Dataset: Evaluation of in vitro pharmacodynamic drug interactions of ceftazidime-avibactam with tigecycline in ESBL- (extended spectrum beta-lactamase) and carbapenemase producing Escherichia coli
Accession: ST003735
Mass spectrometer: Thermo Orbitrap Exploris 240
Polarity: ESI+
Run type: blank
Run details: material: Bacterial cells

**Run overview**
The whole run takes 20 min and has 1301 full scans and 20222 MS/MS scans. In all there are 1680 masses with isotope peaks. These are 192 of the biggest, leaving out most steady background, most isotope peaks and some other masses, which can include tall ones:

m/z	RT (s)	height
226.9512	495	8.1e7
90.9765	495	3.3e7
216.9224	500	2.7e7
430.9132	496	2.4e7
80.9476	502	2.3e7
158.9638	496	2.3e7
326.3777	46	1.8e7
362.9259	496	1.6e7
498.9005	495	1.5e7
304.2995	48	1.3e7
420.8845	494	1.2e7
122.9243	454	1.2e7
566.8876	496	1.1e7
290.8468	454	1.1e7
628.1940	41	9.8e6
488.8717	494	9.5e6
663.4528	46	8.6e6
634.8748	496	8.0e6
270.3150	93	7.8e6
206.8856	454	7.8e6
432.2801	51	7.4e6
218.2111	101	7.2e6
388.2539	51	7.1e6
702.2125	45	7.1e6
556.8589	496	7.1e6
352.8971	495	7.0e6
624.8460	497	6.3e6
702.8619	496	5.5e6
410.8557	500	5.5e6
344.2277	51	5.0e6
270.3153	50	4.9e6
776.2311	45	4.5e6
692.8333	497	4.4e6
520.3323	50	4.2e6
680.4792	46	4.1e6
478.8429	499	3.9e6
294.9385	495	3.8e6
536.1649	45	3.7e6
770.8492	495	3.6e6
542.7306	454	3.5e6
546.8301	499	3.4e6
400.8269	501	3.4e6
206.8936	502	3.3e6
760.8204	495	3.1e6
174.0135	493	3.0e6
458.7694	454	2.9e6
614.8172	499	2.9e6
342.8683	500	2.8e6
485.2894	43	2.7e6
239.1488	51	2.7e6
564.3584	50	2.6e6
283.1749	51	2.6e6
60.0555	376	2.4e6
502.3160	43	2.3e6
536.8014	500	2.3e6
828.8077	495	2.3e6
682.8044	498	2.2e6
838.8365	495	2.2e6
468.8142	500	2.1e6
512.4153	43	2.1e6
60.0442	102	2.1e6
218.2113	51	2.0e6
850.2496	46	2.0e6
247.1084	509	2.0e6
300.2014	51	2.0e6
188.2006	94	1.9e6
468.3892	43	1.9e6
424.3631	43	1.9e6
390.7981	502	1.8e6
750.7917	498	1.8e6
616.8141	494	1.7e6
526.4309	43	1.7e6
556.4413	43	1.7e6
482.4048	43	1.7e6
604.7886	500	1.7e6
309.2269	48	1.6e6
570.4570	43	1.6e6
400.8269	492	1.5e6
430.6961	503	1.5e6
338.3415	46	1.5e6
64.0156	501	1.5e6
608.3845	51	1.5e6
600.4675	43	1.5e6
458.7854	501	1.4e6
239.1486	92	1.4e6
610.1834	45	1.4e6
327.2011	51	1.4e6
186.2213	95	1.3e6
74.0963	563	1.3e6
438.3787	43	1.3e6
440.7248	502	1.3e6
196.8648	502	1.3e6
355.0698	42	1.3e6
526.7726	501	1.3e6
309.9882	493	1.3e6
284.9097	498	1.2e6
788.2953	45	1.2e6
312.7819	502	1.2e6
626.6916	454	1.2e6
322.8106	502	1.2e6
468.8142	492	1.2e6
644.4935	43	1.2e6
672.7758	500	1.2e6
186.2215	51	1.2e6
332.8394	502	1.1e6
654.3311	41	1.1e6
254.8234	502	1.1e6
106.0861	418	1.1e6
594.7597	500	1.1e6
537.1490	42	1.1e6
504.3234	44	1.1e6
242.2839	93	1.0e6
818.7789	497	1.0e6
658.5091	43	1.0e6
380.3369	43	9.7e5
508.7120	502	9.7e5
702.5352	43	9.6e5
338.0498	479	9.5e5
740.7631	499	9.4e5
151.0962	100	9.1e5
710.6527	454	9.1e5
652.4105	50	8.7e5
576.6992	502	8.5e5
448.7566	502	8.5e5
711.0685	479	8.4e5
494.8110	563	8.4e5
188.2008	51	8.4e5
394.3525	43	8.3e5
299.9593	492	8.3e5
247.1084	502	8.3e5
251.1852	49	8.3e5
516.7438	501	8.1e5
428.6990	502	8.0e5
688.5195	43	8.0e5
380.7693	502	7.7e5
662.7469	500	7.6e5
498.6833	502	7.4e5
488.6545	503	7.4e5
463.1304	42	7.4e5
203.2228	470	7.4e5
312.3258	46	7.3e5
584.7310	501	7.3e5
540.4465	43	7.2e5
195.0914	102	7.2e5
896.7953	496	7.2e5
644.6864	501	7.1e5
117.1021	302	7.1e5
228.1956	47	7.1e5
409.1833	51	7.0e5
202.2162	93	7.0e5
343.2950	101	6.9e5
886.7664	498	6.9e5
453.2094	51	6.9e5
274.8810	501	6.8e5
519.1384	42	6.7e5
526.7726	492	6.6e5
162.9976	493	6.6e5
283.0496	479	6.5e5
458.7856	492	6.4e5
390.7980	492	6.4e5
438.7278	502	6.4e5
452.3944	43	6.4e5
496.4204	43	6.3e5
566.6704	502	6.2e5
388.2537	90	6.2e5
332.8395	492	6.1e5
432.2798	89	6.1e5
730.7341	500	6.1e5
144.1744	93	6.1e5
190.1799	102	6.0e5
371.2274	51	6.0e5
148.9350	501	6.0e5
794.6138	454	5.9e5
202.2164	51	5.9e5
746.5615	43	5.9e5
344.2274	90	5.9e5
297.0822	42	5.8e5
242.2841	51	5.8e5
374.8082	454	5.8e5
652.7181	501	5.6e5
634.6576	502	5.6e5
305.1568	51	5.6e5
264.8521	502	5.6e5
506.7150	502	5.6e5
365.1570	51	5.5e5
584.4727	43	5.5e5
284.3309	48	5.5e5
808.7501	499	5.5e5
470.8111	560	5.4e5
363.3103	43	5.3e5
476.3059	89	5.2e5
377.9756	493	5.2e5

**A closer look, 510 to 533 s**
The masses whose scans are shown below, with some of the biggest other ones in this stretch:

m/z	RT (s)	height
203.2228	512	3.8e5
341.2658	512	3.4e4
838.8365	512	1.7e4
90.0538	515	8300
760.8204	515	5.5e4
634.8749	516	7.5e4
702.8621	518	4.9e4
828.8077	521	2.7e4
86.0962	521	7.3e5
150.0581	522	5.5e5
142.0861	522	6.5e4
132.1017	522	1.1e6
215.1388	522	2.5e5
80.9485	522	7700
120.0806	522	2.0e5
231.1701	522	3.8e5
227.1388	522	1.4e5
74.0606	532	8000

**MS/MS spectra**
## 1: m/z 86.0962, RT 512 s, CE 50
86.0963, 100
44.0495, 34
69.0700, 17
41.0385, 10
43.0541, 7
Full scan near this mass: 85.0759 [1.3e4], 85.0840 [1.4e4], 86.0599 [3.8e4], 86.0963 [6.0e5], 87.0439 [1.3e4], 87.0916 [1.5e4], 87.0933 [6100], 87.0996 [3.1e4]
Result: C5H12N+; most likely C5H11N as [M+H]+. No structure assigned. Confidence 0.74.
Assigned peaks: 86.0963 = C5H12N+ precursor; 69.0700 = C5H9+; 44.0495 = C2H6N+; 43.0541 = C3H7+; 41.0385 = C3H5+
Candidates for C5H11N [M+H]+, with the chance of each: pentan-2-imine, CCCC(C)=N: 0.14; 2-methylbutan-1-imine, CCC(C)C=N: 0.03; not listed: 0.83

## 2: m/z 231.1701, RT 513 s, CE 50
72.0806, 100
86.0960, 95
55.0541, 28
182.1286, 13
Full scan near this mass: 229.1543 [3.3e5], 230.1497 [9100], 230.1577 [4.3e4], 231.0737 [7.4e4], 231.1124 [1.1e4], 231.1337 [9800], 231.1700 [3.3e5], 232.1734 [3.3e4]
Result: Tentatively ValylIsoleucine, CCC(C)C(NC(=O)C(N)C(C)C)C(=O)O or a related isomer (C11H22N2O3, [M+H]+). Confidence 0.55.
Assigned peaks: 86.0960 = C5H12N+; 72.0806 = C4H10N+; 55.0541 = C4H7+

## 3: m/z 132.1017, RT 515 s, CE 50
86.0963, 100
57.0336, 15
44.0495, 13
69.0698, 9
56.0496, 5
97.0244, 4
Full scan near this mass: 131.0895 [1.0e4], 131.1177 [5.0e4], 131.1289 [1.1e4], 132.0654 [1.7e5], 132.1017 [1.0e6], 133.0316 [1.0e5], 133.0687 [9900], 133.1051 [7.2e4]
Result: [M+H]+ of C6H13NO2; probably Leucine, CC(C)CC(N)C(=O)O or a near isomer. Confidence 0.83. Class: Carboxylic acids and derivatives.
Assigned peaks: 86.0963 = C5H12N+; 69.0698 = C5H9+; 57.0336 = C3H5O+; 56.0496 = C3H6N+; 44.0495 = C2H6N+

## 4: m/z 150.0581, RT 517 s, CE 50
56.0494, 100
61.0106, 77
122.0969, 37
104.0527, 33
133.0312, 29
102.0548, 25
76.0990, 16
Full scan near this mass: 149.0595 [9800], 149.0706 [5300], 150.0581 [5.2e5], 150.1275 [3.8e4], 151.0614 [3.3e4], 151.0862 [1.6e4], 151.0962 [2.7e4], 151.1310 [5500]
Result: Putatively Methionine (C5H11NO2S, [M+H]+): CSCCC(N)C(=O)O.
Assigned peaks: 133.0312 = C5H9O2S+; 104.0527 = C4H10NS+; 102.0548 = C4H8NO2+; 61.0106 = C2H5S+; 56.0494 = C3H6N+

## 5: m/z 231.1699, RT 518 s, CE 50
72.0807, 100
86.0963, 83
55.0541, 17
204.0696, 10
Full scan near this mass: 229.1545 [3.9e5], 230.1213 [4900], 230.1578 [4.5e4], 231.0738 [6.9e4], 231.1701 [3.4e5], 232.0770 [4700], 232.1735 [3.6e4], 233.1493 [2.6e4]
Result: Tentatively ValylIsoleucine, CCC(C)C(NC(=O)C(N)C(C)C)C(=O)O or a related isomer (C11H22N2O3, [M+H]+). Confidence 0.55. Class: Carboxylic acids and derivatives.
Assigned peaks: 86.0963 = C5H12N+; 72.0807 = C4H10N+; 55.0541 = C4H7+

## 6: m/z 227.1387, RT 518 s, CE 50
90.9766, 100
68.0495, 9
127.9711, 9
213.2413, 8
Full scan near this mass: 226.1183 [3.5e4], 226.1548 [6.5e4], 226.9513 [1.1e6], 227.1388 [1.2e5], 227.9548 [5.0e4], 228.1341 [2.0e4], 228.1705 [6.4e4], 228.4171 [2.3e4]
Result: The ion is C11H19N2O3+. A better scan would help confirm this. Some main peaks are unassigned, so the spectrum may be mixed. The spectrum may be mixed.

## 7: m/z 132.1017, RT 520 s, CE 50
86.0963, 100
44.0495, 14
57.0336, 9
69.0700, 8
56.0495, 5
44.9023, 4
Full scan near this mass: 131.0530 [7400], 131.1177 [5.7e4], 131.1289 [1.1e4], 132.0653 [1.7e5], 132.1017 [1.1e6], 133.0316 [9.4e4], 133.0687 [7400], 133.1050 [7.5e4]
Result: [M+H]+ of C6H13NO2; probably Leucine, CC(C)CC(N)C(=O)O or a near isomer. Confidence 0.83. Class: Carboxylic acids and derivatives.
Assigned peaks: 86.0963 = C5H12N+; 69.0700 = C5H9+; 57.0336 = C3H5O+; 56.0495 = C3H6N+; 44.0495 = C2H6N+

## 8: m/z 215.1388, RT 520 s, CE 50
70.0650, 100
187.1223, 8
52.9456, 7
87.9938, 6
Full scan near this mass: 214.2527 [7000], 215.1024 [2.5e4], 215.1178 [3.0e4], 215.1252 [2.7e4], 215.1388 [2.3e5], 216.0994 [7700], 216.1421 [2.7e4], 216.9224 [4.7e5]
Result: Best ion formula, uncertain: C10H19N2O3+. Confidence 0.65. Class: Carboxylic acids and derivatives.
Assigned peaks: 70.0650 = C4H8N+

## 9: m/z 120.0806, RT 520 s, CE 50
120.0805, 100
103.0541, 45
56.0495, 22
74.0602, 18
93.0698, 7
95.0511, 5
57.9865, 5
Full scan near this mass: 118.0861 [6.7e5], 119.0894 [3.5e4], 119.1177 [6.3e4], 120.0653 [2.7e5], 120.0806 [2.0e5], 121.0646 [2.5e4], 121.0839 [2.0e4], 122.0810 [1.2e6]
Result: The ion is C8H10N+. Possibly formed in the source. Confidence 1.00.
Assigned peaks: 120.0805 = C8H10N+ precursor; 103.0541 = C8H7+; 93.0698 = C7H9+; 56.0495 = C3H6N+

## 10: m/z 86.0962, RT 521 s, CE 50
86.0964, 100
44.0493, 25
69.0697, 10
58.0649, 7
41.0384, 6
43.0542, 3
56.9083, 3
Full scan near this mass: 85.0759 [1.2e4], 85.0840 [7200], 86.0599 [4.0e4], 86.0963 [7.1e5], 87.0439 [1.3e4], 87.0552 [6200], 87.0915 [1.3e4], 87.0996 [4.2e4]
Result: The ion is C5H12N+. Confidence 1.00.
Assigned peaks: 86.0964 = C5H12N+ precursor; 69.0697 = C5H9+; 58.0649 = C3H8N+; 44.0493 = C2H6N+; 43.0542 = C3H7+; 41.0384 = C3H5+

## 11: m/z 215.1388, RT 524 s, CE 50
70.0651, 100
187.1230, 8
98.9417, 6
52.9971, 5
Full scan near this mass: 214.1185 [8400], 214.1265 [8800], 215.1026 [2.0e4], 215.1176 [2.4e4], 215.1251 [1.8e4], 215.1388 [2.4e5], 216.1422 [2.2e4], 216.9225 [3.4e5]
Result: The ion is C10H19N2O3+. Confidence 0.91. Class: Carboxylic acids and derivatives.
Assigned peaks: 70.0651 = C4H8N+

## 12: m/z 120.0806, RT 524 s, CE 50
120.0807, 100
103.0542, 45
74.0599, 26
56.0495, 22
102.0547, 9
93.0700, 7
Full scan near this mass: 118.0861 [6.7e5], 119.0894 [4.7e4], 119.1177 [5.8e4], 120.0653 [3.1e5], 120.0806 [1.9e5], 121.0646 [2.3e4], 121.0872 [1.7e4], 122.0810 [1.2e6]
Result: The ion is C8H10N+. Possibly formed in the source. Confidence 1.00.
Assigned peaks: 120.0807 = C8H10N+ precursor; 103.0542 = C8H7+; 93.0700 = C7H9+; 56.0495 = C3H6N+

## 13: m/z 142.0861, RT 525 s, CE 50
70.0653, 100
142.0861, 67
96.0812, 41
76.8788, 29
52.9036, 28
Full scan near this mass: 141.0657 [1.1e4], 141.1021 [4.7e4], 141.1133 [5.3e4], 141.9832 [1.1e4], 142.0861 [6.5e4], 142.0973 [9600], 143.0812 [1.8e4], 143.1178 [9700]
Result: The ion is C7H12NO2+. Confidence 0.99.
Assigned peaks: 142.0861 = C7H12NO2+ precursor; 96.0812 = C6H10N+; 70.0653 = C4H8N+

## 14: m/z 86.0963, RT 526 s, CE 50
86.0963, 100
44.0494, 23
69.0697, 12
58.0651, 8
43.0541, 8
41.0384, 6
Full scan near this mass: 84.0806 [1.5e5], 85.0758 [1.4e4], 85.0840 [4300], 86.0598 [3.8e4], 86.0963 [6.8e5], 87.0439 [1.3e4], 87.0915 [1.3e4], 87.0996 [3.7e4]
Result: The ion is C5H12N+. Confidence 1.00.
Assigned peaks: 86.0963 = C5H12N+ precursor; 69.0697 = C5H9+; 58.0651 = C3H8N+; 44.0494 = C2H6N+; 43.0541 = C3H7+; 41.0384 = C3H5+

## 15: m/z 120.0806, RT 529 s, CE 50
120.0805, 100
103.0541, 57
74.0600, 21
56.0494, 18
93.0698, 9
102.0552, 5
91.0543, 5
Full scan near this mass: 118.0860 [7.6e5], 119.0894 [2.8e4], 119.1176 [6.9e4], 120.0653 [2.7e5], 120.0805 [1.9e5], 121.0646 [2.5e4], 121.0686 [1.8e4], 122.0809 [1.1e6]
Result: The ion is C8H10N+. Possibly formed in the source. Confidence 1.00.
Assigned peaks: 120.0805 = C8H10N+ precursor; 103.0541 = C8H7+; 93.0698 = C7H9+; 91.0543 = C7H7+; 56.0494 = C3H6N+

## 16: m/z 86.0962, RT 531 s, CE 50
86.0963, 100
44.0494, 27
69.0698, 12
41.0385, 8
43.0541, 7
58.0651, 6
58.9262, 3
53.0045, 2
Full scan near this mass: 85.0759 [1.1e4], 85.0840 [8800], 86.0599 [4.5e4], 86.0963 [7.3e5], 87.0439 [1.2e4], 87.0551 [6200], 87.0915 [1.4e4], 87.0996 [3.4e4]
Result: The ion is C5H12N+. Confidence 1.00.
Assigned peaks: 86.0963 = C5H12N+ precursor; 69.0698 = C5H9+; 58.0651 = C3H8N+; 44.0494 = C2H6N+; 43.0541 = C3H7+; 41.0385 = C3H5+

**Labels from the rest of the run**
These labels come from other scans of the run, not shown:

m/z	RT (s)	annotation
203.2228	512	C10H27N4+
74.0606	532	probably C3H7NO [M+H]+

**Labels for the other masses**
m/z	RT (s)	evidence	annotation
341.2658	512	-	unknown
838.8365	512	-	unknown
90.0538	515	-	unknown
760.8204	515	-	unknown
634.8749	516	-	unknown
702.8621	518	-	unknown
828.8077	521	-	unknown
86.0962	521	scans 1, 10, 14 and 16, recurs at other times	probably C5H11N [M+H]+ (perhaps background, or a peak's tail)
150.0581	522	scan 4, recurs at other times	putatively Methionine, C5H11NO2S [M+H]+ (perhaps background, or a peak's tail)
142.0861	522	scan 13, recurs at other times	C7H12NO2+ (perhaps background, or a peak's tail)
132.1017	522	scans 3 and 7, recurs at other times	likely Leucine or an isomer, C6H13NO2 [M+H]+ (perhaps background, or a peak's tail)
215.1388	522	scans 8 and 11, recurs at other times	tentatively C10H19N2O3+ (perhaps background, or a peak's tail)
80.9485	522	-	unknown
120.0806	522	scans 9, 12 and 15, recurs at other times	C8H10N+ (perhaps background, or a peak's tail)
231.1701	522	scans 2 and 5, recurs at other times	tentatively ValylIsoleucine or an isomer, C11H22N2O3 [M+H]+ (perhaps background, or a peak's tail)
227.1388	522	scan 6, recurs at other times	probably C11H19N2O3+ (the spectrum may be mixed) (perhaps background, or a peak's tail)